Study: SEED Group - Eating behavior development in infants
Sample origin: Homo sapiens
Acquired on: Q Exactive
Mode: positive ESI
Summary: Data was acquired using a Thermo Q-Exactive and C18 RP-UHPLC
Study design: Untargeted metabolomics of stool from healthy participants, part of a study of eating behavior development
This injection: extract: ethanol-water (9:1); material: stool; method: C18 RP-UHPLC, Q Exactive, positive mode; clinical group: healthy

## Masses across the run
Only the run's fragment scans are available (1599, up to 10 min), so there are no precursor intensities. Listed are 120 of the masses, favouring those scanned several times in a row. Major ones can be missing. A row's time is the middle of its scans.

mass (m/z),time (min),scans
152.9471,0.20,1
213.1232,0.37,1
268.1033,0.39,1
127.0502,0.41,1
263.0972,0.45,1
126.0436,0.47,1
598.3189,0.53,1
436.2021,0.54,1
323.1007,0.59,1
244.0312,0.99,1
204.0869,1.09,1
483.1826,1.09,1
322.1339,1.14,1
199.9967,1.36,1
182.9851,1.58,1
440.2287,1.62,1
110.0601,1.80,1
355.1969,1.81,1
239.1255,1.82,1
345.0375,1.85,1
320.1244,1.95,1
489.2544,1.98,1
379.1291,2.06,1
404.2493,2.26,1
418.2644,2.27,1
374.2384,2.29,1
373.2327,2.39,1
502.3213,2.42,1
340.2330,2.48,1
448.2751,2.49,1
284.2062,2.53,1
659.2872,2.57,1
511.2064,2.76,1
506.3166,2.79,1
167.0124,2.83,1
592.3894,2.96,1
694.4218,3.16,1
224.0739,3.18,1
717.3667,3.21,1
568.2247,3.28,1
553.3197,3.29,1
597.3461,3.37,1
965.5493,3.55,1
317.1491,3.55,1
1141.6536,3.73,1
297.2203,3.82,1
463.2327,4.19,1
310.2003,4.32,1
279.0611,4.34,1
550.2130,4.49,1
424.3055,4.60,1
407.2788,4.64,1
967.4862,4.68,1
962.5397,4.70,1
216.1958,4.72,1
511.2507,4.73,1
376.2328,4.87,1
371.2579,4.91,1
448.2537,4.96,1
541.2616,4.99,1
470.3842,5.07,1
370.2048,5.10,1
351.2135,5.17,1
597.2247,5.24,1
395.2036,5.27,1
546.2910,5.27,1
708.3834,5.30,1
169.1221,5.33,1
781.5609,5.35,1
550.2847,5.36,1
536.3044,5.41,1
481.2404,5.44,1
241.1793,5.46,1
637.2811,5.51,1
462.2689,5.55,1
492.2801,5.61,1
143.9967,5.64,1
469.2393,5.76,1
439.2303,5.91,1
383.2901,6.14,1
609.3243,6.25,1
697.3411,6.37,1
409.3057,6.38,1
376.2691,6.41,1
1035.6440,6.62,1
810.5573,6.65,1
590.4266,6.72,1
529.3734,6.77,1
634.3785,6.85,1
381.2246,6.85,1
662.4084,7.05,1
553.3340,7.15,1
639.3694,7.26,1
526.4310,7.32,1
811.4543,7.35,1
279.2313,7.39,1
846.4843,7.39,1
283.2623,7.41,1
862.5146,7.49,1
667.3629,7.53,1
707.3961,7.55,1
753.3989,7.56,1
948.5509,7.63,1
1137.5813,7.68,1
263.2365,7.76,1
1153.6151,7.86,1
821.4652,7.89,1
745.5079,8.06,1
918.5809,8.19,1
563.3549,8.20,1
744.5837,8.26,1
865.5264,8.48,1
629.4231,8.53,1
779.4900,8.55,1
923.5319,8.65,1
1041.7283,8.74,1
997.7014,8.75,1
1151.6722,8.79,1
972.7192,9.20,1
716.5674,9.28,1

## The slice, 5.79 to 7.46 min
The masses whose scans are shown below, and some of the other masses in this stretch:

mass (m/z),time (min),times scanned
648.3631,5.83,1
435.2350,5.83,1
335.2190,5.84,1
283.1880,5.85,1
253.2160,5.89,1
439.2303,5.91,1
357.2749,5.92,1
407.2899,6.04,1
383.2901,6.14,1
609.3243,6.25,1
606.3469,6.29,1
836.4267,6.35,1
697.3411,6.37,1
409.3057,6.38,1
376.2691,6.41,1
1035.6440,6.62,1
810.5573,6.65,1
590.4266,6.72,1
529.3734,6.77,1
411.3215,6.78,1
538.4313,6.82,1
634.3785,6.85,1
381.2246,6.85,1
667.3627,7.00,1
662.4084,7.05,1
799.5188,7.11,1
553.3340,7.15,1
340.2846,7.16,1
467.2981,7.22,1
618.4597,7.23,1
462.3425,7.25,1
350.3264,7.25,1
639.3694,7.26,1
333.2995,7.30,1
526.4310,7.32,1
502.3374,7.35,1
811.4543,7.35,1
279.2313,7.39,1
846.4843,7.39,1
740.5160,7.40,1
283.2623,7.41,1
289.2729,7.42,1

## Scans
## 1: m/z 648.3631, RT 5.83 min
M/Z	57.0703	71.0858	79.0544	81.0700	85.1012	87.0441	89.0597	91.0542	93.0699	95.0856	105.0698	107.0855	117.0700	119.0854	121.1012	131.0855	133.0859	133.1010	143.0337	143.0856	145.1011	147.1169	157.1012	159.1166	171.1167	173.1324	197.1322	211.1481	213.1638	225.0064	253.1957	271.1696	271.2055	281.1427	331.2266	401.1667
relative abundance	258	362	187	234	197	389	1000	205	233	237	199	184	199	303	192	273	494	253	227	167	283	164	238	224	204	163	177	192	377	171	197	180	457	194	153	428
Fragments with one fitting formula: 173.1324 C13H17+, 171.1167 C13H15+, 159.1166 C12H15+, 157.1012 C12H13+, 147.1169 C11H15+, 145.1011 C11H13+, 143.0856 C11H11+, 131.0855 C10H11+, 119.0854 C9H11+, 117.0700 C9H9+, 107.0855 C8H11+, 105.0698 C8H9+, 95.0856 C7H11+, 93.0699 C7H9+, 91.0542 C7H7+, 89.0597 C4H9O2+, 87.0441 C4H7O2+, 85.1012 C6H13+, 81.0700 C6H9+, 79.0544 C6H7+, 71.0858 C5H11+, 57.0703 C4H9+. Commonly read as 91.0542 (benzyl or tropylium), 89.0597 (polyethylene glycol unit), though other structures fit.

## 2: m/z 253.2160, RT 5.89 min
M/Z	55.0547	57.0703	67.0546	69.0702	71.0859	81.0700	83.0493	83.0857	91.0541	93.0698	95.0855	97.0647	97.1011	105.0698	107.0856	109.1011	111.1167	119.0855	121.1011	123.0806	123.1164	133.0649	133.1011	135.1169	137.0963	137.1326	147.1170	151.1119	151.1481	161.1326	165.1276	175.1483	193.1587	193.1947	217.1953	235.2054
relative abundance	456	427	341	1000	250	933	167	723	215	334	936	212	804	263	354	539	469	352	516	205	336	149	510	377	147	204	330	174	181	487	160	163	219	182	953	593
Ion formula C16H29O2+; adduct and structure open. Class: Fatty Acyls.
Peak assignments:
  55.0547: C4H7+
  57.0703: C4H9+
  67.0546: C5H7+
  69.0702: C5H9+
  71.0859: C5H11+
  81.0700: C6H9+
  83.0493: C5H7O+
  83.0857: C6H11+
  91.0541: C7H7+
  93.0698: C7H9+
  95.0855: C7H11+
  97.0647: C6H9O+
  97.1011: C7H13+
  105.0698: C8H9+
  107.0856: C8H11+
  109.1011: C8H13+
  111.1167: C8H15+
  119.0855: C9H11+
  123.0806: C8H11O+
  123.1164: C9H15+
  135.1169: C10H15+
  137.0963: C9H13O+
  137.1326: C10H17+
  151.1119: C10H15O+
  151.1481: C11H19+
  165.1276: C11H17O+ (C5H12O lost)
  175.1483: C13H19+
  193.1587: C13H21O+ (C3H8O lost)
  193.1947: C14H25+ (C2H4O2 lost)
  217.1953: C16H25+ (2 H2O lost)
  235.2054: C16H27O+ (H2O lost)

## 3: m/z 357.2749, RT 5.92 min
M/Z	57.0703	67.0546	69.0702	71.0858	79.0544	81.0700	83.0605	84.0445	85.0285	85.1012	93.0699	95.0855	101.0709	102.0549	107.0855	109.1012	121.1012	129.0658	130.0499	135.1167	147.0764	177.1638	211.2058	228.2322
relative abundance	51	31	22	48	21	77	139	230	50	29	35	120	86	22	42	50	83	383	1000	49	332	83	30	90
Neutral formula C19H36N2O4 ([M+H]+); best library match Gln-C14:0, SMILES CCCCCCCCCCCCCC(=O)NC(CCC(N)=O)C(=O)O. Branching and double-bond position are not determined by this spectrum.
Peak assignments:
  81.0700: C6H9+
  83.0605: C4H7N2+
  84.0445: C4H6NO+
  85.0285: C4H5O2+
  85.1012: C6H13+
  93.0699: C7H9+
  95.0855: C7H11+
  101.0709: C4H9N2O+
  102.0549: C4H8NO2+
  107.0855: C8H11+
  109.1012: C8H13+
  129.0658: C5H9N2O2+
  130.0499: C5H8NO3+
  147.0764: C5H11N2O3+
  211.2058: C14H27O+
  228.2322: C14H30NO+

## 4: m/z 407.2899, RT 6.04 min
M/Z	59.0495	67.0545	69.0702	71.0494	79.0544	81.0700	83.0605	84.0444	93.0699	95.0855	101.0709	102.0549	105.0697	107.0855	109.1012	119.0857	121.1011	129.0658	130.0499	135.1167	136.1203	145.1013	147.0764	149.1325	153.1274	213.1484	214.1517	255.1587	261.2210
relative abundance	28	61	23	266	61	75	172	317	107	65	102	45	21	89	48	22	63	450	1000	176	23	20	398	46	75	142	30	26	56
[M+H]+ of C23H38N2O4. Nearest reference: FA 18:3 amide of glutamine; the fit is partial. The chain is known only by its carbons and double bonds.
Peak assignments:
  79.0544: C6H7+
  81.0700: C6H9+
  83.0605: C4H7N2+
  84.0444: C4H6NO+
  93.0699: C7H9+
  95.0855: C7H11+
  101.0709: C4H9N2O+
  102.0549: C4H8NO2+
  105.0697: C8H9+
  107.0855: C8H11+
  109.1012: C8H13+
  119.0857: C9H11+
  129.0658: C5H9N2O2+
  130.0499: C5H8NO3+
  135.1167: C10H15+
  145.1013: C11H13+
  147.0764: C5H11N2O3+
  149.1325: C11H17+
  261.2210: C18H29O+

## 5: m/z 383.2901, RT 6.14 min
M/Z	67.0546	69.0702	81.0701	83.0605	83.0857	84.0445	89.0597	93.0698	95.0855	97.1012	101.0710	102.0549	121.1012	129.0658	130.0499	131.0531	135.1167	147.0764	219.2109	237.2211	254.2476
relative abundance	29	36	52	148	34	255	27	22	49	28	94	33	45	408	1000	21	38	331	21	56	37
FA 16:1 amide of glutamine, C21H38N2O4, [M+H]+ (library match). (N-acyl amide).
Peak assignments:
  81.0701: C6H9+
  83.0605: C4H7N2+
  83.0857: C6H11+
  84.0445: C4H6NO+
  93.0698: C7H9+
  95.0855: C7H11+
  97.1012: C7H13+
  101.0710: C4H9N2O+
  102.0549: C4H8NO2+
  129.0658: C5H9N2O2+
  130.0499: C5H8NO3+
  135.1167: C10H15+
  147.0764: C5H11N2O3+
  219.2109: C16H27+
  237.2211: C16H29O+
  254.2476: C16H32NO+

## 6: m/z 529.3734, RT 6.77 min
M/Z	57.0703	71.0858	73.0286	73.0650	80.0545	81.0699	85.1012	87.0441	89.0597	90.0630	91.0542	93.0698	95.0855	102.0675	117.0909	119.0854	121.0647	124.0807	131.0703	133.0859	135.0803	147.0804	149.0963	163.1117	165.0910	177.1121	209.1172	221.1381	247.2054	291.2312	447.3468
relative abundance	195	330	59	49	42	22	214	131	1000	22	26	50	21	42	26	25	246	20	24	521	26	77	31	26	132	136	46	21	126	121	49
Tentatively CCCCCCCCCc1ccc(OCCOCCOCCOCCOCCOCCOCCO)cc1 or a related isomer (C29H52O8, [M+H]+). Class: Phenol ethers.
Ranked candidates for C29H52O8 [M+H]+:
  CCCCCCCCCc1ccc(OCCOCCOCCOCCOCCOCCOCCO)cc1, p=0.43
  CCCCCCC(C)(C)c1ccc(OCCOCCOCCOCCOCCOCCOCCO)cc1, p=0.05
  CCCCCCCCCc1ccccc1OCCOCCOCCOCCOCCOCCOCCO, p=0.03
  none of these, p=0.49
Peak assignments:
  57.0703: C4H9+
  71.0858: C5H11+
  73.0286: C3H5O2+
  73.0650: C4H9O+
  85.1012: C6H13+
  87.0441: C4H7O2+
  93.0698: C7H9+
  121.0647: C8H9O+
  147.0804: C10H11O+
  165.0910: C10H13O2+
  209.1172: C12H17O3+
  247.2054: C17H27O+
  291.2312: C19H31O2+
  447.3468: C28H47O4+

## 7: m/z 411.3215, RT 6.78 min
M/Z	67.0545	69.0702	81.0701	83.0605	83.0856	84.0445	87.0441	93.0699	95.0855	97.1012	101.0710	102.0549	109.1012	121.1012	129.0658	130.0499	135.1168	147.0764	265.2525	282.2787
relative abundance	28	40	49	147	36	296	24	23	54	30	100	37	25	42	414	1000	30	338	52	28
Likely formula C23H42N2O4 ([M+H]+, ion C23H43N2O4+). Class: Carboxylic acids and derivatives.
Peak assignments:
  69.0702: C5H9+
  81.0701: C6H9+
  83.0605: C4H7N2+
  84.0445: C4H6NO+
  95.0855: C7H11+
  101.0710: C4H9N2O+
  129.0658: C5H9N2O2+
  130.0499: C5H8NO3+
  147.0764: C5H11N2O3+
  265.2525: C18H33O+

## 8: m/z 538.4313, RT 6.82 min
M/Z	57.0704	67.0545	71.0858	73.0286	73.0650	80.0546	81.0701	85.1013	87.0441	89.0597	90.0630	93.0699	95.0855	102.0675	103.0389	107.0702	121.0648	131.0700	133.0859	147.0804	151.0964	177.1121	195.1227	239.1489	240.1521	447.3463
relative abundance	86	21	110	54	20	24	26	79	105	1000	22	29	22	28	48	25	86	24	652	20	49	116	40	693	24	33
Likely formula C28H56O8 ([M+NH4]+, ion C28H60NO8+).
Peak assignments:
  57.0704: C4H9+
  71.0858: C5H11+
  73.0286: C3H5O2+
  85.1013: C6H13+
  87.0441: C4H7O2+
  103.0389: C4H7O3+
  121.0648: C8H9O+
  151.0964: C6H15O4+
  239.1489: C10H23O6+

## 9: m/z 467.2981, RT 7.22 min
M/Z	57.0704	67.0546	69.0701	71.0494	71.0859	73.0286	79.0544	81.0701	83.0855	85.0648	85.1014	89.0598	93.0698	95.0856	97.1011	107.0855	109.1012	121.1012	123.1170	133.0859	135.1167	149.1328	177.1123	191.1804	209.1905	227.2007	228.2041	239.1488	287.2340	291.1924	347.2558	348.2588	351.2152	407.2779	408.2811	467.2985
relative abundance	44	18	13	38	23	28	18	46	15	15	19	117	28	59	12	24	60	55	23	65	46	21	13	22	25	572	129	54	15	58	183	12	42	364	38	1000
Likely formula C24H44O7 ([M+Na]+, ion C24H44NaO7+).
Peak assignments:
  57.0704: C4H9+
  71.0494: C4H7O+
  71.0859: C5H11+
  73.0286: C3H5O2+
  81.0701: C6H9+
  93.0698: C7H9+
  95.0856: C7H11+
  107.0855: C8H11+
  109.1012: C8H13+
  123.1170: C9H15+
  135.1167: C10H15+
  209.1905: C14H25O+
  227.2007: C14H27O2+
  239.1488: C10H23O6+
  291.1924: C16H28NaO3+
  347.2558: C20H36NaO3+
  351.2152: C18H32NaO5+
  407.2779: C22H40NaO5+ (C2H4O2 lost)
  467.2985: C24H44NaO7+ precursor

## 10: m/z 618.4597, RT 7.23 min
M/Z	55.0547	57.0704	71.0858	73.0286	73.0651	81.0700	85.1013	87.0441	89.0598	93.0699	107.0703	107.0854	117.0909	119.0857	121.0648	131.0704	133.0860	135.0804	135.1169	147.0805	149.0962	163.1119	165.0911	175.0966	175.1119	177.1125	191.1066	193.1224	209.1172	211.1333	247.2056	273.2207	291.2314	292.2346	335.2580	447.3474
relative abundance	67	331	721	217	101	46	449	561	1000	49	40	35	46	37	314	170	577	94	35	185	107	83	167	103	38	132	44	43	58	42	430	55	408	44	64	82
Likely formula C33H60O9 ([M+NH4]+, ion C33H64NO9+).
Peak assignments:
  55.0547: C4H7+
  57.0704: C4H9+
  71.0858: C5H11+
  73.0286: C3H5O2+
  73.0651: C4H9O+
  81.0700: C6H9+
  85.1013: C6H13+
  87.0441: C4H7O2+
  93.0699: C7H9+
  107.0703: C4H11O3+
  117.0909: C6H13O2+
  121.0648: C8H9O+
  131.0704: C6H11O3+
  135.0804: C9H11O+
  147.0805: C10H11O+
  149.0962: C10H13O+
  163.1119: C11H15O+
  165.0911: C10H13O2+
  175.0966: C8H15O4+
  191.1066: C12H15O2+
  193.1224: C12H17O2+
  209.1172: C12H17O3+
  211.1333: C12H19O3+
  247.2056: C17H27O+
  273.2207: C19H29O+
  291.2314: C19H31O2+
  335.2580: C21H35O3+

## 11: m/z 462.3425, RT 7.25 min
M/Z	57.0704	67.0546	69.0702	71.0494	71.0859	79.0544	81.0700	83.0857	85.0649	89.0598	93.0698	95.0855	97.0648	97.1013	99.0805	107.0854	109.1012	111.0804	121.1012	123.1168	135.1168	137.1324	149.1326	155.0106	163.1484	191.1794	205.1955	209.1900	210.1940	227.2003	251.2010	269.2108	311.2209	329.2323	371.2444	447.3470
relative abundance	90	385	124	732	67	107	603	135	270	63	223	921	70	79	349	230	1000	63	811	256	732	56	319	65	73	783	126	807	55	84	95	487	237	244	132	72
Appears at about the same time as scan 9, and the two masses fit one molecule, C24H44O7, as [M+Na]+ there and [M+NH4]+ here. So this ion is probably C24H48NO7+.
Peak assignments:
  57.0704: C4H9+
  67.0546: C5H7+
  69.0702: C5H9+
  71.0494: C4H7O+
  71.0859: C5H11+
  79.0544: C6H7+
  81.0700: C6H9+
  83.0857: C6H11+
  85.0649: C5H9O+
  93.0698: C7H9+
  95.0855: C7H11+
  97.0648: C6H9O+
  97.1013: C7H13+
  99.0805: C6H11O+
  107.0854: C8H11+
  109.1012: C8H13+
  111.0804: C7H11O+
  123.1168: C9H15+
  135.1168: C10H15+
  137.1324: C10H17+
  149.1326: C11H17+
  163.1484: C12H19+
  191.1794: C14H23+
  205.1955: C15H25+
  209.1900: C14H25O+
  227.2003: C14H27O2+
  251.2010: C16H27O2+
  269.2108: C16H29O3+
  329.2323: C18H33O5+

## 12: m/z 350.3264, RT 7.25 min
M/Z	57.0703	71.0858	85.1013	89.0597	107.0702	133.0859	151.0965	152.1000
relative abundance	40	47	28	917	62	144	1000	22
Tentatively 2-[2-(2-tridecoxyethoxy)ethoxy]ethanol, CCCCCCCCCCCCCOCCOCCOCCO or a related isomer (C19H40O4, [M+NH4]+). Class: Organooxygen compounds.
Peak assignments:
  57.0703: C4H9+
  71.0858: C5H11+
  107.0702: C4H11O3+
  151.0965: C6H15O4+

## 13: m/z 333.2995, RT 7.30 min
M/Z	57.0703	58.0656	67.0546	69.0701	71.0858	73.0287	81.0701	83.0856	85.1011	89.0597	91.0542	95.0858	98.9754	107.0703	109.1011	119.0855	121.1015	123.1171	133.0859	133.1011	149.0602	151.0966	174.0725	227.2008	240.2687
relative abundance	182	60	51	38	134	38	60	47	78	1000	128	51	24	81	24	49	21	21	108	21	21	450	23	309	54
Elutes with scan 12, and together they fit one molecule, C19H40O4, as [M+NH4]+ there and [M+H]+ here. That would make the ion C19H41O4+.
Ranked candidates for C19H40O4 [M+H]+:
  2-[2-(2-tridecoxyethoxy)ethoxy]ethanol, CCCCCCCCCCCCCOCCOCCOCCO, p=0.51
  none of these, p=0.49
Peak assignments:
  57.0703: C4H9+
  67.0546: C5H7+
  71.0858: C5H11+
  81.0701: C6H9+
  83.0856: C6H11+
  85.1011: C6H13+
  91.0542: C7H7+
  95.0858: C7H11+
  107.0703: C4H11O3+
  119.0855: C9H11+
  151.0966: C6H15O4+

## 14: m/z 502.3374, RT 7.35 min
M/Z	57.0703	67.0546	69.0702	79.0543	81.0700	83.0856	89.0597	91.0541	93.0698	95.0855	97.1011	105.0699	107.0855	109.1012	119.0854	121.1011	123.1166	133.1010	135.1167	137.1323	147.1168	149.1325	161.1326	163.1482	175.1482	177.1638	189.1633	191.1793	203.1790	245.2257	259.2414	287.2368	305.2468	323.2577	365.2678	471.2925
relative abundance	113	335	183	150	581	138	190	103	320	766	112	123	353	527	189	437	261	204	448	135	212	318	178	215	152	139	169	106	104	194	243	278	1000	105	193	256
Likely formula C26H44O8 ([M+NH4]+, ion C26H48NO8+).
Peak assignments:
  57.0703: C4H9+
  67.0546: C5H7+
  69.0702: C5H9+
  79.0543: C6H7+
  81.0700: C6H9+
  83.0856: C6H11+
  89.0597: C4H9O2+
  91.0541: C7H7+
  93.0698: C7H9+
  95.0855: C7H11+
  97.1011: C7H13+
  105.0699: C8H9+
  107.0855: C8H11+
  109.1012: C8H13+
  119.0854: C9H11+
  123.1166: C9H15+
  135.1167: C10H15+
  137.1323: C10H17+
  147.1168: C11H15+
  149.1325: C11H17+
  161.1326: C12H17+
  163.1482: C12H19+
  175.1482: C13H19+
  177.1638: C13H21+
  189.1633: C14H21+
  191.1793: C14H23+
  203.1790: C15H23+
  245.2257: C18H29+
  259.2414: C19H31+
  305.2468: C20H33O2+
  323.2577: C20H35O3+
  365.2678: C22H37O4+

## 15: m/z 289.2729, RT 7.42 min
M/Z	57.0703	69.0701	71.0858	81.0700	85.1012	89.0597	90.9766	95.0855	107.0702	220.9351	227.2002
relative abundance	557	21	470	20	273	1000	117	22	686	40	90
Likely formula C17H36O3 ([M+H]+, ion C17H37O3+).
Ranked candidates for C17H36O3 [M+H]+:
  2-(2-tridecoxyethoxy)ethanol, CCCCCCCCCCCCCOCCOCCO, p=0.27
  none of these, p=0.73
Peak assignments:
  57.0703: C4H9+
  71.0858: C5H11+
  85.1012: C6H13+
  107.0702: C4H11O3+
  227.2002: C14H27O2+

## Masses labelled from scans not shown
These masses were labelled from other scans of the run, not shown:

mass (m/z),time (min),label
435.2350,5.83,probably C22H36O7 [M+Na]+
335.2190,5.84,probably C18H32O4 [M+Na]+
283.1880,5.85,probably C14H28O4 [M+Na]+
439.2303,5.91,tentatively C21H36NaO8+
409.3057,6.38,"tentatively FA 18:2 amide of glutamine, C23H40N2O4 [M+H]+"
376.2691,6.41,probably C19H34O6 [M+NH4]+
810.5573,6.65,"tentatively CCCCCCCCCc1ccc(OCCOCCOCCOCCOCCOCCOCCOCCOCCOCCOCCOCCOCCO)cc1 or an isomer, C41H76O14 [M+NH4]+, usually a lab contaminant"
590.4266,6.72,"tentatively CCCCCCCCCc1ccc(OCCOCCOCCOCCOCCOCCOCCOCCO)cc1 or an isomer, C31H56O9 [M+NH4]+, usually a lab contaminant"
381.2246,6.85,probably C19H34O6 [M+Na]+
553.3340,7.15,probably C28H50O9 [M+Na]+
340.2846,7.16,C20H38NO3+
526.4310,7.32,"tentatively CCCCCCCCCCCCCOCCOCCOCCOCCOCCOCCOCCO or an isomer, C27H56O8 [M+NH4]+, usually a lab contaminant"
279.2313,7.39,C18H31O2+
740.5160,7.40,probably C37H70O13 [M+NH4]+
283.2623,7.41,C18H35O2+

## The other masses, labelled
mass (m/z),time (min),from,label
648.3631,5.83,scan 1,unassigned
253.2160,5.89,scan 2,C16H29O2+
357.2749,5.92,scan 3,"putatively Gln-C14:0 or an isomer, C19H36N2O4 [M+H]+"
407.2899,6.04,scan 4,"tentatively FA 18:3 amide of glutamine or an isomer, C23H38N2O4 [M+H]+"
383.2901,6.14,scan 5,"putatively FA 16:1 amide of glutamine, C21H38N2O4 [M+H]+"
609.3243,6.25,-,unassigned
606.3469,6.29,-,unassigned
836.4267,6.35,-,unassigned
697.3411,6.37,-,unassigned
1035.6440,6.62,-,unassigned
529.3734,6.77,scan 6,"tentatively CCCCCCCCCc1ccc(OCCOCCOCCOCCOCCOCCOCCO)cc1 or an isomer, C29H52O8 [M+H]+, usually a lab contaminant"
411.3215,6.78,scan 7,probably C23H42N2O4 [M+H]+
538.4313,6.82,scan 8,probably C28H56O8 [M+NH4]+
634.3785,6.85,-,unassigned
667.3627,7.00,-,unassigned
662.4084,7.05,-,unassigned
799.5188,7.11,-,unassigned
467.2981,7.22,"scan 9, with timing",probably [M+Na]+ of the molecule that gives 462.3425 (C24H44O7)
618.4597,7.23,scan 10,probably C33H60O9 [M+NH4]+
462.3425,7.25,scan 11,probably C24H44O7 [M+NH4]+
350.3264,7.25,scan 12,"tentatively 2-[2-(2-tridecoxyethoxy)ethoxy]ethanol or an isomer, C19H40O4 [M+NH4]+, usually a lab contaminant"
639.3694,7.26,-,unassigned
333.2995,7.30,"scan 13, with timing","probably [M+H]+ of the molecule that gives 350.3264 (tentatively 2-[2-(2-tridecoxyethoxy)ethoxy]ethanol or an isomer), usually a lab contaminant"
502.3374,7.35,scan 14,probably C26H44O8 [M+NH4]+
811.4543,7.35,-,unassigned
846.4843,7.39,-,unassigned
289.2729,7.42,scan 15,probably C17H36O3 [M+H]+

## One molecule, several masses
- At 7.25 min, 2 masses probably come from one molecule, C24H44O7: 462.3425 [M+NH4]+ and 467.2981 [M+Na]+.
- At 7.25 min, 2 masses probably come from one molecule, tentatively 2-[2-(2-tridecoxyethoxy)ethoxy]ethanol or an isomer (C19H40O4), usually a lab contaminant: 350.3264 [M+NH4]+ and 333.2995 [M+H]+.